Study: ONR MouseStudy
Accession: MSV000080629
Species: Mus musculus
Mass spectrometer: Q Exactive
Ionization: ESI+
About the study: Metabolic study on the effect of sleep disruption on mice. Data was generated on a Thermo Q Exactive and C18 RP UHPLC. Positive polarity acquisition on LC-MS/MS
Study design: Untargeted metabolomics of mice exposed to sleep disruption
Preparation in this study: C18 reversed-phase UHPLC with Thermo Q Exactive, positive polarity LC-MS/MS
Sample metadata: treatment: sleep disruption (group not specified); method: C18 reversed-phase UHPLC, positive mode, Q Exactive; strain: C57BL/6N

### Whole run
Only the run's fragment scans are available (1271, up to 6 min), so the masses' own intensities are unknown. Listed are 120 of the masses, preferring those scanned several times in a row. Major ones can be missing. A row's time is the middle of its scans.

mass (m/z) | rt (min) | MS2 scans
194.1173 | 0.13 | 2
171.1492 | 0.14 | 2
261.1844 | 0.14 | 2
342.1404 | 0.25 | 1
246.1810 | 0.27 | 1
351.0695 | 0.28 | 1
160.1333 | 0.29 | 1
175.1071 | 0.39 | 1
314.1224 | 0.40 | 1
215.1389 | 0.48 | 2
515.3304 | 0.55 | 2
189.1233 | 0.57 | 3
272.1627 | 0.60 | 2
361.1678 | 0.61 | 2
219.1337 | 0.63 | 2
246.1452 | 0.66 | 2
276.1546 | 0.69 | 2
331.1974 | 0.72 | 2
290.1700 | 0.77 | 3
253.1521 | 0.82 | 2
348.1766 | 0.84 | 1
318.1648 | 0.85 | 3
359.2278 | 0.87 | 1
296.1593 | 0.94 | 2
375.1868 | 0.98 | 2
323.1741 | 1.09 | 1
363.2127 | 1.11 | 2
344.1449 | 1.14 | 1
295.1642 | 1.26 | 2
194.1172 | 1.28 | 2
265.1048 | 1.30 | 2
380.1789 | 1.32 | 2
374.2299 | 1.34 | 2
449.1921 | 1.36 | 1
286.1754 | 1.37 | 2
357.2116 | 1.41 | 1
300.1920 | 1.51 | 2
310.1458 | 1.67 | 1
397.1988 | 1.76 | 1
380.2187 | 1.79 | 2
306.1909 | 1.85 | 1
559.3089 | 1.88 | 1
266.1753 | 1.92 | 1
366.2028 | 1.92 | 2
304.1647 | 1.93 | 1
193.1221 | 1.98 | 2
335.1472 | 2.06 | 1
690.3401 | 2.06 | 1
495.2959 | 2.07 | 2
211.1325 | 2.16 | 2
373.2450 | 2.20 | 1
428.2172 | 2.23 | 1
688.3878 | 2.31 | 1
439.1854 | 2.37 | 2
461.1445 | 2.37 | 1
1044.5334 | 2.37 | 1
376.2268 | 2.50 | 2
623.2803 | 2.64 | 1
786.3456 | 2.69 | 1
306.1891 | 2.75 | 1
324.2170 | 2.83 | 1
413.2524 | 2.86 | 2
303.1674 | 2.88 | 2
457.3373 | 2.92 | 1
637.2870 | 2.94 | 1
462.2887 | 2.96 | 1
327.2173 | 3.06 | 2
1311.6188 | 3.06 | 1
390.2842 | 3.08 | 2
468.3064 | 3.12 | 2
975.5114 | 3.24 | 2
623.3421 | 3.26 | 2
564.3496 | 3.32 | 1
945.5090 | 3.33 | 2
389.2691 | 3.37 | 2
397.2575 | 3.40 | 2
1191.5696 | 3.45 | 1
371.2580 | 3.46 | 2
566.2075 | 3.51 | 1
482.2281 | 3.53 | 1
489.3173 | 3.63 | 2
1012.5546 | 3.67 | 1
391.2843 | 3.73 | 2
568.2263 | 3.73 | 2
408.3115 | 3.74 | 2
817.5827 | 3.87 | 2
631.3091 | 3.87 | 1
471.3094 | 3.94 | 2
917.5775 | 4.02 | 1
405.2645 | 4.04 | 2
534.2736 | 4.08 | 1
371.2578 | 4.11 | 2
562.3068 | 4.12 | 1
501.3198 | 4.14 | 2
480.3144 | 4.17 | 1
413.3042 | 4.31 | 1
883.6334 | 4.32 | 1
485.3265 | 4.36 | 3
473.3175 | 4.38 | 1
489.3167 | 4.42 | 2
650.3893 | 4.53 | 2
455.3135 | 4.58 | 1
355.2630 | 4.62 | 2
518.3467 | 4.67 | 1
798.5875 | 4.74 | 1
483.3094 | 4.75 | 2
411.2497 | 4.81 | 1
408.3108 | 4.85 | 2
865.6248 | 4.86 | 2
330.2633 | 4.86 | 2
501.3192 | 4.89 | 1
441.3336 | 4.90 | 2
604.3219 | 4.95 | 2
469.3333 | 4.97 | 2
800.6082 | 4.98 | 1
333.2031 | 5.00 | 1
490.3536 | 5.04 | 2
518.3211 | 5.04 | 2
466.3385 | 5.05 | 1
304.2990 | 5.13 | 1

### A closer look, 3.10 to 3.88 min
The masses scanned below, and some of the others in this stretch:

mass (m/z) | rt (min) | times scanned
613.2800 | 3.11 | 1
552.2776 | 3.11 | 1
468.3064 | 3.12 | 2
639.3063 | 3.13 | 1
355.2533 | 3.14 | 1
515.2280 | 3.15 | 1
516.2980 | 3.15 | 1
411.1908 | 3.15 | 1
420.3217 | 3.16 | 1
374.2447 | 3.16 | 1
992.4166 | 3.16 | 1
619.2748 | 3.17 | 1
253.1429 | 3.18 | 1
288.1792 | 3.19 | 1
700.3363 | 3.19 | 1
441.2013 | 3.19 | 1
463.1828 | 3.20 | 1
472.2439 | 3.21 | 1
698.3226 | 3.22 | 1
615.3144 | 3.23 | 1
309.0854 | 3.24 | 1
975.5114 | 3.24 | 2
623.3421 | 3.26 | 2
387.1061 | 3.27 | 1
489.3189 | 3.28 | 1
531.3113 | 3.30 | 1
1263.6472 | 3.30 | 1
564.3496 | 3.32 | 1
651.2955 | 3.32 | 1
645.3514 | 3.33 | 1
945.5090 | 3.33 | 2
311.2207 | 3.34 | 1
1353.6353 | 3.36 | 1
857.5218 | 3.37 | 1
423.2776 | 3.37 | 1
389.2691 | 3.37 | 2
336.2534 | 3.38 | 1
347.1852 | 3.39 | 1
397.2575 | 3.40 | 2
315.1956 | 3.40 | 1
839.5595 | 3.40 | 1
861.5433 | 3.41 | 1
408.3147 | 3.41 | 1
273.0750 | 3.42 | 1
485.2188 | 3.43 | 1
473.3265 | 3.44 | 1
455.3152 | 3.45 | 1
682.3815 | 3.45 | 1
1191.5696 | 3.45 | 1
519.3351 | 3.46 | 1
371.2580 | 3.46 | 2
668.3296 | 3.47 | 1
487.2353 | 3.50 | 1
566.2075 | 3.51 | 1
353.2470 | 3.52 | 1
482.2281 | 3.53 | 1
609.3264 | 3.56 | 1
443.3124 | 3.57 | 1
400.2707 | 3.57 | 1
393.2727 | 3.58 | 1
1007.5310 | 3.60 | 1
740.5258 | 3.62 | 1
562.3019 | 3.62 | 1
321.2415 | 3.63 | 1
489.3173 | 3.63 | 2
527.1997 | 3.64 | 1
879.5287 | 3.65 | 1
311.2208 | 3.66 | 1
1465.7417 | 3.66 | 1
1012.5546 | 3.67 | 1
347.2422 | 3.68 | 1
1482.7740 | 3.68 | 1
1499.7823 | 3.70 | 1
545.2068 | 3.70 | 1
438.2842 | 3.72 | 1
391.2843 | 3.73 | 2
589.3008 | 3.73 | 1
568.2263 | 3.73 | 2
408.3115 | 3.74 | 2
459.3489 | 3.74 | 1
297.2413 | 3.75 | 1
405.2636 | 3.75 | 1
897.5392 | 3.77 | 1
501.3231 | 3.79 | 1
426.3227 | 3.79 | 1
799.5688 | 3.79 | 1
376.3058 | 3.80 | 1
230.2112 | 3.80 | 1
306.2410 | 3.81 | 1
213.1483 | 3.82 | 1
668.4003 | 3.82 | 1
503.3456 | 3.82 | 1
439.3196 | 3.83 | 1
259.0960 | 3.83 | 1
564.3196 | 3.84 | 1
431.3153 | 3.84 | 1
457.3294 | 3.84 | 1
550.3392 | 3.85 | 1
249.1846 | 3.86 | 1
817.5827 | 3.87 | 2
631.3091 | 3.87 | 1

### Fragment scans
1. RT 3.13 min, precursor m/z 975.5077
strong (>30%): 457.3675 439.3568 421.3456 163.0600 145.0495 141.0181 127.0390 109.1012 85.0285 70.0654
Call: Fragments with one fitting formula: 109.1012 C8H13+, 85.0285 C4H5O2+, 70.0654 C4H8N+.

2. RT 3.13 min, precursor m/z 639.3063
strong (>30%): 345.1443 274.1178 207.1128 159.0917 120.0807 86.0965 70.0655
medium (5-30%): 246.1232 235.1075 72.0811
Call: Fragments with one fitting formula: 159.0917 C10H11N2+, 120.0807 C8H10N+, 86.0965 C5H12N+, 72.0811 C4H10N+, 70.0655 C4H8N+.

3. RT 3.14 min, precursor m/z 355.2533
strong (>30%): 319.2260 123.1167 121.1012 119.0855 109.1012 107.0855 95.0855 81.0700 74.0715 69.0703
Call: Fragments with one fitting formula: 123.1167 C9H15+, 119.0855 C9H11+, 109.1012 C8H13+, 107.0855 C8H11+, 95.0855 C7H11+, 81.0700 C6H9+, 74.0715 C2H8N3+, 69.0703 C5H9+.

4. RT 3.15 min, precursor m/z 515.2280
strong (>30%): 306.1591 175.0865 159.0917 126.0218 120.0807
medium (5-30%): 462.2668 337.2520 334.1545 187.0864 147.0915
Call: [M+H]+ of C29H30N4O5; probably NC(Cc1ccccc1)C(=O)NC(Cc1c[nH]c2ccccc12)C(=O)NC(Cc1ccc(O)cc1)C(=O)O or a near isomer. (p = 0.76).
Peak formulas, by exact mass: 334.1545 = C20H20N3O2+; 306.1591 = C19H20N3O+; 187.0864 = C11H11N2O+; 175.0865 = C10H11N2O+; 159.0917 = C10H11N2+; 147.0915 = C9H11N2+; 120.0807 = C8H10N+

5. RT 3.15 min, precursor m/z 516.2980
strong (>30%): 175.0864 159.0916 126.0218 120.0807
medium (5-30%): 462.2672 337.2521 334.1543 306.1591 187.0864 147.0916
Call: [M+H]+ of C26H45NO7S; probably taurohyocholic acid, CC(CCC(=O)NCCS(=O)(=O)O)C1CCC2C3C(O)C(O)C4CC(O)CCC4(C)C3CCC12C or a near isomer. (p = 0.70).
Chance of each structure for C26H45NO7S [M+H]+: 29% taurohyocholic acid, CC(CCC(=O)NCCS(=O)(=O)O)C1CCC2C3C(O)C(O)C4CC(O)CCC4(C)C3CCC12C; 12% CC(CCC(=O)NCCS(=O)(=O)O)C1CCC2C3(O)CCC4CC(O)CCC4(C)C3CC(O)C12C; 4% CC(CCC(=O)NCCS(=O)(=O)O)C1CCC2C3C(O)CC4CC(O)CCC4(C)C3(O)CCC12C; 55% something else
Peak formulas, by exact mass: 462.2672 = C26H40NO4S+ loss of 3 H2O; 337.2521 = C24H33O+; 126.0218 = C2H8NO3S+; 120.0807 = C8H10N+

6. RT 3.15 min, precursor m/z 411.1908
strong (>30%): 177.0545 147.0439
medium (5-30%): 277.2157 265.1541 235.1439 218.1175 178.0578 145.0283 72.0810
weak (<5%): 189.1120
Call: [M+H]+ of C23H26N2O5, probably COc1cc(C=CC(=O)NCCCCNC(=O)C=Cc2ccc(O)cc2)ccc1O. (p = 0.72).
Chance of each structure for C23H26N2O5 [M+H]+: 72% COc1cc(C=CC(=O)NCCCCNC(=O)C=Cc2ccc(O)cc2)ccc1O; 4% Coumaroyl feruloylputrescine, COc1cc(C=CC(=O)N(CCCCN)C(=O)C=Cc2ccc(O)cc2)ccc1O; 24% something else
Peak formulas, by exact mass: 265.1541 = C14H21N2O3+; 235.1439 = C13H19N2O2+ from *NCCCCNC(=O)C=Cc1ccc(O)cc1; 218.1175 = C13H16NO2+ from *CCCCNC(=O)C=Cc1ccc(O)cc1; 189.1120 = C9H17O4+; 177.0545 = C10H9O3+ feruloyl acylium; 147.0439 = C9H7O2+ coumaroyl acylium; 145.0283 = C9H5O2+; 72.0810 = C4H10N+

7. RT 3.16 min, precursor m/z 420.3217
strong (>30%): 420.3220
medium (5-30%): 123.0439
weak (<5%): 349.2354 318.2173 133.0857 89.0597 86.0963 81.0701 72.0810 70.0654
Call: Fragments with one fitting formula: 89.0597 C4H9O2+, 86.0963 C5H12N+, 81.0701 C6H9+, 72.0810 C4H10N+, 70.0654 C4H8N+.

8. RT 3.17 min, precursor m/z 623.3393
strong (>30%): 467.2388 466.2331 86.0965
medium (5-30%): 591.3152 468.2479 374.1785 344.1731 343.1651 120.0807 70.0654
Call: Tentative composition C34H47N4O7+. (p = 0.66).
Peak formulas, by exact mass: 591.3152 = C33H43N4O6+ loss of CH4O; 468.2479 = C26H34N3O5+; 466.2331 = C26H32N3O5+; 374.1785 = C15H26N4O7+•; 344.1731 = C19H24N2O4+•; 343.1651 = C19H23N2O4+; 120.0807 = C8H10N+; 86.0965 = C5H12N+; 70.0654 = C4H8N+

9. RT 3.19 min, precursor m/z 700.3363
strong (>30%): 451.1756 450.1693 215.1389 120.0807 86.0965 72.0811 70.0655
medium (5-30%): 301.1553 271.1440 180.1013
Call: Fragments with one fitting formula: 120.0807 C8H10N+, 86.0965 C5H12N+, 72.0811 C4H10N+, 70.0655 C4H8N+.

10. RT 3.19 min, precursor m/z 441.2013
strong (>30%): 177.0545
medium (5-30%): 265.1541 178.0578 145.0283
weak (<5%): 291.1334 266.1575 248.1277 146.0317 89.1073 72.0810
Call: [M+H]+, C24H28N2O6, COc1cc(C=CC(=O)NCCCCNC(=O)C=Cc2ccc(O)c(OC)c2)ccc1O, Diferuloyl putrescine [level 2].
Peak formulas, by exact mass: 291.1334 = C15H19N2O4+ from *C(=O)NCCCCNC(=O)C=Cc1ccc(O)c(OC)c1; 265.1541 = C14H21N2O3+ from *NCCCCNC(=O)C=Cc1ccc(O)c(OC)c1; 248.1277 = C14H18NO3+ from *CCCCNC(=O)C=Cc1ccc(O)c(OC)c1; 177.0545 = C10H9O3+ feruloyl acylium; 145.0283 = C9H5O2+

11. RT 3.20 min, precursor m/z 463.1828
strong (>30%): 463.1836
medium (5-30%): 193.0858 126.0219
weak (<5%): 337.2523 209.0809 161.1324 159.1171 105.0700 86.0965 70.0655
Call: Comes out with scan 10, and the two masses fit one molecule, C24H28N2O6, as [M+H]+ there and [M+Na]+ here. [M+Na]+ of C24H28N2O6; best candidate, uncertain: Diferuloyl putrescine, COc1cc(C=CC(=O)NCCCCNC(=O)C=Cc2ccc(O)c(OC)c2)ccc1O. A better scan would help confirm this. (p = 0.61).
Chance of each structure for C24H28N2O6 [M+Na]+: 61% Diferuloyl putrescine, COc1cc(C=CC(=O)NCCCCNC(=O)C=Cc2ccc(O)c(OC)c2)ccc1O; 4% COc1ccc(C=CC(=O)NCCCCNC(=O)C=Cc2ccc(OC)c(O)c2)cc1O; 35% something else
Peak formulas, by exact mass: 463.1836 = C24H28N2NaO6+ (precursor); 209.0809 = C11H13O4+; 193.0858 = C11H13O3+; 161.1324 = C12H17+; 159.1171 = C12H15+; 105.0700 = C8H9+; 86.0965 = C5H12N+; 70.0655 = C4H8N+

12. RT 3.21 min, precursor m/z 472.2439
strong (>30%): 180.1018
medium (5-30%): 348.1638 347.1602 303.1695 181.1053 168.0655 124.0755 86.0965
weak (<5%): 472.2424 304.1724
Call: Tentative composition C25H34N3O6+. This spectrum alone may not be enough to confirm it. (p = 0.60).
Chance of each structure for C25H33N3O6 [M+H]+: 10% O=C(C=Cc1ccc(O)c(O)c1)NCCCCNCCCNC(=O)CCc1ccc(O)c(O)c1; 3% NCCCCN(CCCNC(=O)CCc1ccc(O)c(O)c1)C(=O)C=Cc1ccc(O)c(O)c1 (in silico); 87% something else
Peak formulas, by exact mass: 472.2424 = C25H34N3O6+ (precursor); 347.1602 = C18H23N2O5+; 303.1695 = C17H23N2O3+; 180.1018 = C10H14NO2+; 168.0655 = C8H10NO3+; 124.0755 = C7H10NO+; 86.0965 = C5H12N+

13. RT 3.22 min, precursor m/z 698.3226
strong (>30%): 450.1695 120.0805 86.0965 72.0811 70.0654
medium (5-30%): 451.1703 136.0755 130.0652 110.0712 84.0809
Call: Ion C35H48N5O8S+, likely [M+H]+ of C35H47N5O8S; structure open. A better scan would help confirm this. (p = 0.77).
Peak formulas, by exact mass: 450.1695 = C21H28N3O6S+; 136.0755 = C8H10NO+; 130.0652 = C9H8N+; 120.0805 = C8H10N+; 110.0712 = C5H8N3+; 86.0965 = C5H12N+; 84.0809 = C5H10N+; 72.0811 = C4H10N+; 70.0654 = C4H8N+

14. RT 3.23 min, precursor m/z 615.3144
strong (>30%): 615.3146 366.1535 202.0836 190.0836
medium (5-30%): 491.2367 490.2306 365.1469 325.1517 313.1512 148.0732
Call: [M+Na]+ of C33H44N4O6; best candidate, uncertain: Urobilinogen, CCC1=C(C)C(Cc2[nH]c(Cc3[nH]c(CC4NC(=O)C(C)=C4CC)c(C)c3CCC(=O)O)c(CCC(=O)O)c2C)NC1=O. (p = 0.64).
Chance of each structure for C33H44N4O6 [M+Na]+: 64% Urobilinogen, CCC1=C(C)C(Cc2[nH]c(Cc3[nH]c(CC4NC(=O)C(C)=C4CC)c(C)c3CCC(=O)O)c(CCC(=O)O)c2C)NC1=O; 4% CCC1=C(C)C(Cc2[nH]c(Cc3[nH]c(CC4NC(=O)C(CC)=C4C)c(C)c3CCC(=O)O)c(CCC(=O)O)c2C)NC1=O; 32% something else
Peak formulas, by exact mass: 615.3146 = C33H44N4NaO6+ (precursor); 491.2367 = C26H34N3NaO5+•; 202.0836 = C10H13NNaO2+; 190.0836 = C9H13NNaO2+; 148.0732 = C7H11NNaO+

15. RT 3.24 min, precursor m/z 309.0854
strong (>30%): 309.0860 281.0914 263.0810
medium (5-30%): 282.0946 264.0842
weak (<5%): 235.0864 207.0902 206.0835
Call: [M+H]+ of C17H12N2O4, probably Flazin, O=C(O)c1cc2c([nH]c3ccccc32)c(-c2ccc(CO)o2)n1. (p = 0.75).
Chance of each structure for C17H12N2O4 [M+H]+: 75% Flazin, O=C(O)c1cc2c([nH]c3ccccc32)c(-c2ccc(CO)o2)n1; 25% something else
Peak formulas, by exact mass: 309.0860 = C17H13N2O4+ (precursor); 281.0914 = C16H13N2O3+ loss of CO; 263.0810 = C16H11N2O2+ loss of CH2O2

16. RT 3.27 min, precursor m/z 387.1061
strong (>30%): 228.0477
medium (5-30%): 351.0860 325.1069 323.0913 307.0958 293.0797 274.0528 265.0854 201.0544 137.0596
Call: The ion is C20H19O8+. Much of the strong signal is not assigned to this ion.

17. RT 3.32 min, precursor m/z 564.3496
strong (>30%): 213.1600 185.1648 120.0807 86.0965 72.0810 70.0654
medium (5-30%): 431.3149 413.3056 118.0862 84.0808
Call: Fragments with one fitting formula: 120.0807 C8H10N+, 118.0862 C5H12NO2+, 86.0965 C5H12N+, 84.0808 C5H10N+, 72.0810 C4H10N+, 70.0654 C4H8N+.

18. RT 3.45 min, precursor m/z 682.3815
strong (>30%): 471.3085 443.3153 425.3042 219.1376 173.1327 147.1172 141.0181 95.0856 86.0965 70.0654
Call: Tentative composition C35H56NO12+. (p = 0.74).
Peak formulas, by exact mass: 471.3085 = C29H43O5+; 443.3153 = C28H43O4+; 425.3042 = C28H41O3+; 219.1376 = C14H19O2+; 173.1327 = C13H17+; 147.1172 = C11H15+; 141.0181 = C6H5O4+; 95.0856 = C7H11+

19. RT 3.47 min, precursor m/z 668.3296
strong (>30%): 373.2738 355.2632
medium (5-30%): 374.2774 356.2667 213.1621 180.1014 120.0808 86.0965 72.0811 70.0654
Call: Ion C30H54NO13S+, likely [M+NH4]+ of C30H50O13S; structure open. (p = 0.94). Likely class: Steroids and steroid derivatives.
Peak formulas, by exact mass: 373.2738 = C24H37O3+; 355.2632 = C24H35O2+; 180.1014 = C10H14NO2+

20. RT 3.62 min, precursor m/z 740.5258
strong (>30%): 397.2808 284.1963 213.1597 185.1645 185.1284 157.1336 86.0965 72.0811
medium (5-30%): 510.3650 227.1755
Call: Ion C37H70N7O8+, likely [M+H]+ of C37H69N7O8; structure open. (p = 0.99).
Peak formulas, by exact mass: 510.3650 = C26H48N5O5+; 284.1963 = C14H26N3O3+; 227.1755 = C12H23N2O2+; 213.1597 = C11H21N2O2+; 185.1645 = C10H21N2O+; 185.1284 = C9H17N2O2+; 157.1336 = C8H17N2O+; 86.0965 = C5H12N+; 72.0811 = C4H10N+

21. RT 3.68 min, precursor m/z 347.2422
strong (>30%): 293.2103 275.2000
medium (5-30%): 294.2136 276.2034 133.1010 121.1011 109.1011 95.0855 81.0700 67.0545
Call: Ion C18H35O6+, likely [M+H]+ of C18H34O6; structure open. (p = 1.00). Likely class: Fatty Acyls.
Peak formulas, by exact mass: 293.2103 = C18H29O3+ loss of 3 H2O; 275.2000 = C18H27O2+; 133.1010 = C10H13+; 109.1011 = C8H13+; 95.0855 = C7H11+; 81.0700 = C6H9+; 67.0545 = C5H7+

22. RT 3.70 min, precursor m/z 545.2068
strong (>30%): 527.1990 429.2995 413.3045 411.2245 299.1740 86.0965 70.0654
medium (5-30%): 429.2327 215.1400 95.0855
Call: Fragments with one fitting formula: 95.0855 C7H11+, 86.0965 C5H12N+, 70.0654 C4H8N+.

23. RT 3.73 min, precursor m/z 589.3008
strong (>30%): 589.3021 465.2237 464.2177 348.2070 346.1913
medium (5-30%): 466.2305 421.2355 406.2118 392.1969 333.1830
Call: Ion C33H41N4O6+, likely [M+H]+ of C33H40N4O6; structure open. (p = 0.83). Likely class: Tetrapyrroles and derivatives.
Chance of each structure for C33H40N4O6 [M+H]+: 10% CC=C1C(=CC2=NC(=Cc3[nH]c(CC4NC(=O)C(CC)=C4C)c(C)c3CCC(=O)O)C(CCC(=O)O)=C2C)NC(=O)C1C (in silico); 90% something else
Peak formulas, by exact mass: 589.3021 = C33H41N4O6+ (precursor); 465.2237 = C26H31N3O5+•; 464.2177 = C26H30N3O5+; 406.2118 = C24H28N3O3+; 392.1969 = C23H26N3O3+; 348.2070 = C22H26N3O+; 346.1913 = C22H24N3O+

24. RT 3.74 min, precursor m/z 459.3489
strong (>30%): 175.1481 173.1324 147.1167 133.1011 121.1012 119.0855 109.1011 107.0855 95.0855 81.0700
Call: Fragments with one fitting formula: 173.1324 C13H17+, 147.1167 C11H15+, 133.1011 C10H13+, 119.0855 C9H11+, 109.1011 C8H13+, 107.0855 C8H11+, 95.0855 C7H11+, 81.0700 C6H9+.

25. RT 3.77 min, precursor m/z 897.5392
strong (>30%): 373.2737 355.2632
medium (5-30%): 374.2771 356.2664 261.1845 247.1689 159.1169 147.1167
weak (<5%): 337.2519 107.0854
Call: Tentative composition C48H78N2NaO12+. Another ion of the same compound would help confirm this. (p = 0.72).
Peak formulas, by exact mass: 373.2737 = C24H37O3+; 355.2632 = C24H35O2+; 261.1845 = C17H25O2+; 247.1689 = C16H23O2+; 159.1169 = C12H15+; 147.1167 = C11H15+; 107.0854 = C8H11+

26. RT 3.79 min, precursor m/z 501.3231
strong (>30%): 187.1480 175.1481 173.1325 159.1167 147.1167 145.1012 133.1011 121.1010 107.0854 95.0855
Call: Fragments with one fitting formula: 173.1325 C13H17+, 159.1167 C12H15+, 147.1167 C11H15+, 145.1012 C11H13+, 133.1011 C10H13+, 107.0854 C8H11+, 95.0855 C7H11+.

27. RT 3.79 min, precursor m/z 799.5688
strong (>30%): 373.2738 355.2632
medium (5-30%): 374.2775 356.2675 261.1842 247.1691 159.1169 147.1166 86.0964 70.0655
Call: Tentative composition C48H79O9+. Another ion of the same compound would help confirm this. (p = 0.81).
Peak formulas, by exact mass: 373.2738 = C24H37O3+; 355.2632 = C24H35O2+; 261.1842 = C17H25O2+; 247.1691 = C16H23O2+; 159.1169 = C12H15+; 147.1166 = C11H15+

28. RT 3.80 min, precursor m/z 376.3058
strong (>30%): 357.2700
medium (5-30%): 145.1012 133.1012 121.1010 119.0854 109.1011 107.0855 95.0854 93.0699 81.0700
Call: Tentative composition C20H42NO5+. A better scan would help confirm this. (p = 0.75).
Peak formulas, by exact mass: 145.1012 = C11H13+; 133.1012 = C10H13+; 119.0854 = C9H11+; 109.1011 = C8H13+; 107.0855 = C8H11+; 95.0854 = C7H11+; 93.0699 = C7H9+; 81.0700 = C6H9+

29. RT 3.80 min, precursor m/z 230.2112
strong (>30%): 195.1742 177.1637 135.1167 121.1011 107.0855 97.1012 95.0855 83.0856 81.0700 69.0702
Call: The ion is C13H28NO2+. (p = 0.99).
Peak formulas, by exact mass: 195.1742 = C13H23O+ loss of H2O + NH3; 177.1637 = C13H21+ loss of 2 H2O + NH3; 135.1167 = C10H15+; 107.0855 = C8H11+; 97.1012 = C7H13+; 95.0855 = C7H11+; 83.0856 = C6H11+; 81.0700 = C6H9+; 69.0702 = C5H9+

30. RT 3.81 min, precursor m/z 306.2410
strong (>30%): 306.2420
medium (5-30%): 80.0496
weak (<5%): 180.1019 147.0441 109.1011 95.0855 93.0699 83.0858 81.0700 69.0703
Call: The ion is C19H32NO2+. (p = 0.98).
Peak formulas, by exact mass: 306.2420 = C19H32NO2+ (precursor); 180.1019 = C10H14NO2+; 147.0441 = C9H7O2+; 109.1011 = C8H13+; 95.0855 = C7H11+; 93.0699 = C7H9+; 83.0858 = C6H11+; 81.0700 = C6H9+; 80.0496 = C5H6N+; 69.0703 = C5H9+

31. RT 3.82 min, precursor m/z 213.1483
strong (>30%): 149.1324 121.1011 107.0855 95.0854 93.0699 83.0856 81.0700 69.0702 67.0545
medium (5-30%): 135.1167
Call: The ion is C12H21O3+. (p = 1.00).
Peak formulas, by exact mass: 149.1324 = C11H17+ loss of CH2O2 + H2O; 135.1167 = C10H15+ loss of C2H6O3; 107.0855 = C8H11+; 95.0854 = C7H11+; 93.0699 = C7H9+; 83.0856 = C6H11+; 81.0700 = C6H9+; 69.0702 = C5H9+; 67.0545 = C5H7+

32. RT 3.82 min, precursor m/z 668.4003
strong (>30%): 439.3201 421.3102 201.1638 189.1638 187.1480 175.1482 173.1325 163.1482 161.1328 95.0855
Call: Ion C35H58NO11+, likely [M+NH4]+ of C35H54O11; structure open. (p = 0.99).
Peak formulas, by exact mass: 439.3201 = C29H43O3+; 201.1638 = C15H21+; 189.1638 = C14H21+; 187.1480 = C14H19+; 175.1482 = C13H19+; 173.1325 = C13H17+; 163.1482 = C12H19+; 161.1328 = C12H17+; 95.0855 = C7H11+

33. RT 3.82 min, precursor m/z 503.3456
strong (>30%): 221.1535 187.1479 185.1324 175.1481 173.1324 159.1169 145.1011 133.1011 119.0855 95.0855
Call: Fragments with one fitting formula: 173.1324 C13H17+, 159.1169 C12H15+, 145.1011 C11H13+, 133.1011 C10H13+, 119.0855 C9H11+, 95.0855 C7H11+. Candidate ion formulas, none certain: C29H47N2O5+, score 0.12.

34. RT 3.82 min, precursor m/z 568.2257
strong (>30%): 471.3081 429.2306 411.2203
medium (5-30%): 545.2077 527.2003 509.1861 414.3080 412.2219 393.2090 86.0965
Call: Fragments with one fitting formula: 86.0965 C5H12N+.

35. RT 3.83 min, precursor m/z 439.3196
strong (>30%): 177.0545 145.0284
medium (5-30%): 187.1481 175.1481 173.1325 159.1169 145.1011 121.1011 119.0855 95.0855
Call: Tentative composition C29H43O3+. Another ion of the same compound would help confirm this. (p = 0.84).
Peak formulas, by exact mass: 187.1481 = C14H19+; 177.0545 = C10H9O3+; 175.1481 = C13H19+; 173.1325 = C13H17+; 159.1169 = C12H15+; 145.1011 = C11H13+; 145.0284 = C9H5O2+; 119.0855 = C9H11+; 95.0855 = C7H11+

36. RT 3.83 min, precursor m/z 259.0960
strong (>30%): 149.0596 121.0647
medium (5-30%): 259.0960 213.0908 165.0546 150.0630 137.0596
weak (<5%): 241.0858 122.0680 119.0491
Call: Best structure, with high confidence: O-Desmethylangolensin, CC(C(=O)c1ccc(O)cc1O)c1ccc(O)cc1 (C15H14O4, [M+H]+). (p = 0.97).
Chance of each structure for C15H14O4 [M+H]+: 97% O-Desmethylangolensin, CC(C(=O)c1ccc(O)cc1O)c1ccc(O)cc1; 3% something else
Peak formulas, by exact mass: 259.0960 = C15H15O4+ (precursor); 213.0908 = C14H13O2+ loss of CH2O2; 165.0546 = C9H9O3+ from *C(C)C(=O)c1ccc(O)cc1O; 149.0596 = C9H9O2+ from *C(=O)C(C)c1ccc(O)cc1; 137.0596 = C8H9O2+; 121.0647 = C8H9O+ from *C(C)c1ccc(O)cc1; 119.0491 = C8H7O+

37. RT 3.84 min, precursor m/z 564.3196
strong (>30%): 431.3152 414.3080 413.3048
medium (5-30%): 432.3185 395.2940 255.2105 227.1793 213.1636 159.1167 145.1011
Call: Ion C27H50NO9S+, likely [M+NH4]+ of C27H46O9S; structure open.

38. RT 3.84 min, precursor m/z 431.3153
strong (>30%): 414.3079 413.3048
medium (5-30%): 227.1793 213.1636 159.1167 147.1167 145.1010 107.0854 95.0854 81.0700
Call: The ion is C27H43O4+. (p = 1.00).
Peak formulas, by exact mass: 413.3048 = C27H41O3+ loss of H2O; 227.1793 = C17H23+; 213.1636 = C16H21+; 159.1167 = C12H15+; 147.1167 = C11H15+; 145.1010 = C11H13+; 107.0854 = C8H11+; 95.0854 = C7H11+; 81.0700 = C6H9+

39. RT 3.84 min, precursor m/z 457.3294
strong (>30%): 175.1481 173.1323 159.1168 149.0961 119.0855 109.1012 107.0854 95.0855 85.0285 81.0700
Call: The ion is C29H45O4+. (p = 1.00).
Peak formulas, by exact mass: 175.1481 = C13H19+; 173.1323 = C13H17+; 159.1168 = C12H15+; 149.0961 = C10H13O+; 119.0855 = C9H11+; 109.1012 = C8H13+; 107.0854 = C8H11+; 95.0855 = C7H11+; 85.0285 = C4H5O2+; 81.0700 = C6H9+

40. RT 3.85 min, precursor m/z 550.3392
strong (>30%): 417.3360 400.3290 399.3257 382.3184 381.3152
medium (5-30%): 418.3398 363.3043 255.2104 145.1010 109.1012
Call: Ion C27H52NO8S+, likely [M+NH4]+ of C27H48O8S; structure open.

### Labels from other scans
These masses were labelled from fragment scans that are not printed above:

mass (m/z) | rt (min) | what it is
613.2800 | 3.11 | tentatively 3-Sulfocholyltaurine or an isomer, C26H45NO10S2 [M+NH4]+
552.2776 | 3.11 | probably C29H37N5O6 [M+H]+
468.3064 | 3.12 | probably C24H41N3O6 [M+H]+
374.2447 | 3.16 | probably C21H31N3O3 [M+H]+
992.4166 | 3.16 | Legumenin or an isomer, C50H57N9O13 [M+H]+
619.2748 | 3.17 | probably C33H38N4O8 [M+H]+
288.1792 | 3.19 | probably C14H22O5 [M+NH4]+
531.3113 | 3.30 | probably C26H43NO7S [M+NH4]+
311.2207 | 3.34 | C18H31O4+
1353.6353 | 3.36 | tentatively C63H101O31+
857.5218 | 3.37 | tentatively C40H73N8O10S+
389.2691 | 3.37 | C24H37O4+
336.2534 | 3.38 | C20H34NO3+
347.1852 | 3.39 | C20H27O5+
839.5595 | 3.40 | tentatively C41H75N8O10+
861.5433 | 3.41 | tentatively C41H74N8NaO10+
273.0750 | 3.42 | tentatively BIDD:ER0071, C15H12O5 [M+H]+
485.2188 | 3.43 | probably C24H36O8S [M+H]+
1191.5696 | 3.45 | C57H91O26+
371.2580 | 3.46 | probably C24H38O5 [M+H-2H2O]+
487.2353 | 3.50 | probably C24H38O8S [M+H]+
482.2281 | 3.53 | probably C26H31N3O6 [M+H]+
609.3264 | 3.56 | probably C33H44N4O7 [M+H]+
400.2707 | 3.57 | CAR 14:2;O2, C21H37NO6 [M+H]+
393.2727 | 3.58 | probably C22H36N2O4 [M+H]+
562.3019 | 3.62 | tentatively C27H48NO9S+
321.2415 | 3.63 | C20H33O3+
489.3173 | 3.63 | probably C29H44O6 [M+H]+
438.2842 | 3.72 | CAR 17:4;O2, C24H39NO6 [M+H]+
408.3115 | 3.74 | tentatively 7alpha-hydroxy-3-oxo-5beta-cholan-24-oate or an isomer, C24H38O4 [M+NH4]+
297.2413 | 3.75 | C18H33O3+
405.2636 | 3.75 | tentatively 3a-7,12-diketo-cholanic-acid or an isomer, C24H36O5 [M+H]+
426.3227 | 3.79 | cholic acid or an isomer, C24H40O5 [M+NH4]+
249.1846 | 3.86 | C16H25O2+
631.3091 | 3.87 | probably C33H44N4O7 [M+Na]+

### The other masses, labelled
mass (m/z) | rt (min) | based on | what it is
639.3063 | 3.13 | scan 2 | unlabelled
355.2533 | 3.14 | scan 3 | unlabelled
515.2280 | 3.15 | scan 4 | likely NC(Cc1ccccc1)C(=O)NC(Cc1c[nH]c2ccccc12)C(=O)NC(Cc1ccc(O)cc1)C(=O)O or an isomer, C29H30N4O5 [M+H]+
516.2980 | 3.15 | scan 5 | likely taurohyocholic acid or an isomer, C26H45NO7S [M+H]+
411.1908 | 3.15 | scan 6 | likely COc1cc(C=CC(=O)NCCCCNC(=O)C=Cc2ccc(O)cc2)ccc1O, C23H26N2O5 [M+H]+
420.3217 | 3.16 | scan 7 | unlabelled
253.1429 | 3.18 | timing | probably [M+H-H2O]+ of the molecule that gives 288.1792 (C14H22O5)
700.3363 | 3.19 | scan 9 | unlabelled
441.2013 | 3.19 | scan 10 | putatively Diferuloyl putrescine, C24H28N2O6 [M+H]+
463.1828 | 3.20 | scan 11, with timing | probably [M+Na]+ of the molecule that gives 441.2013 (putatively Diferuloyl putrescine)
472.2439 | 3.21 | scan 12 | tentatively C25H34N3O6+
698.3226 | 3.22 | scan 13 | probably C35H47N5O8S [M+H]+
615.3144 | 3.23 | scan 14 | tentatively Urobilinogen, C33H44N4O6 [M+Na]+
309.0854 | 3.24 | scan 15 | likely Flazin, C17H12N2O4 [M+H]+
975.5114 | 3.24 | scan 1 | unlabelled
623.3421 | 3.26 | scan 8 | tentatively C34H47N4O7+
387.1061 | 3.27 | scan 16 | probably C20H19O8+ (the spectrum may be mixed)
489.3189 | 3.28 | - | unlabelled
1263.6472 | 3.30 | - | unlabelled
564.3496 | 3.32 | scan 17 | unlabelled
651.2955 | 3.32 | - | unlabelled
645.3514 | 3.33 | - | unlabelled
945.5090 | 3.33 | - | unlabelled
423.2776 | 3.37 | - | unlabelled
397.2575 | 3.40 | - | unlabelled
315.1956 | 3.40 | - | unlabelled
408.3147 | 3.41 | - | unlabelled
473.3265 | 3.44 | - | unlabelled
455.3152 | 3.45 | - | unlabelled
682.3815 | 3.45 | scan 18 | tentatively C35H56NO12+
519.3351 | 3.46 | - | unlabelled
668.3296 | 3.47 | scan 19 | probably C30H50O13S [M+NH4]+
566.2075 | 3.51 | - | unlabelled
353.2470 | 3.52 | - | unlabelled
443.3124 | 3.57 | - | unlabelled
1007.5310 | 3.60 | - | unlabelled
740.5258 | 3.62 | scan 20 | probably C37H69N7O8 [M+H]+
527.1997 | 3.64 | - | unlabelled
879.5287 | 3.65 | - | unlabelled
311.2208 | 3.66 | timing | probably [M+H-2H2O]+ of the molecule that gives 347.2422 (C18H34O6)
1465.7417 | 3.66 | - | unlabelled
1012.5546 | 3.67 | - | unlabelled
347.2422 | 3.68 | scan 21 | probably C18H34O6 [M+H]+
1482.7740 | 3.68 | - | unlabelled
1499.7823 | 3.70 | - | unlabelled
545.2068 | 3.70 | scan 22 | unlabelled
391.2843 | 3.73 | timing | probably [M+H-H2O]+ of the molecule that gives 426.3227 (cholic acid or an isomer)
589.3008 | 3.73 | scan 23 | probably C33H40N4O6 [M+H]+
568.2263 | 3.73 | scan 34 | unlabelled
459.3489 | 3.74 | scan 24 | unlabelled
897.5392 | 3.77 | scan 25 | tentatively C48H78N2NaO12+
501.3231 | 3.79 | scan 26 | unlabelled
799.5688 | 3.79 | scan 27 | tentatively C48H79O9+
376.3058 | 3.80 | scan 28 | tentatively C20H42NO5+
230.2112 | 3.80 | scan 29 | C13H28NO2+
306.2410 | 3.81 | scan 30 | C19H32NO2+
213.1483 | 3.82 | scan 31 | C12H21O3+
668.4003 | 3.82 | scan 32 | probably C35H54O11 [M+NH4]+
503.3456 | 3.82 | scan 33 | unlabelled
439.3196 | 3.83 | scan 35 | tentatively C29H43O3+
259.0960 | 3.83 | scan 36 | O-Desmethylangolensin, C15H14O4 [M+H]+
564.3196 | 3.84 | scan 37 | probably C27H46O9S [M+NH4]+
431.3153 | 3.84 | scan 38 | C27H43O4+
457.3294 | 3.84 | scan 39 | C29H45O4+
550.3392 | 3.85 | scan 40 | probably C27H48O8S [M+NH4]+
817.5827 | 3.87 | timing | probably [2M+H]+ of the molecule that gives 426.3227 (cholic acid or an isomer)

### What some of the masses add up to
- At 3.19 min, 2 masses probably come from one molecule, C14H22O5: 288.1792 [M+NH4]+ and 253.1429 [M+H-H2O]+.
- At 3.19 min, 2 masses probably come from one molecule, putatively Diferuloyl putrescine (C24H28N2O6): 441.2013 [M+H]+ and 463.1828 [M+Na]+.
- At 3.68 min, 2 masses probably come from one molecule, C18H34O6: 347.2422 [M+H]+ and 311.2208 [M+H-2H2O]+.
- At 3.79 min, 3 masses probably come from one molecule, cholic acid or an isomer (C24H40O5): 426.3227 [M+NH4]+, 391.2843 [M+H-H2O]+ and 817.5827 [2M+H]+.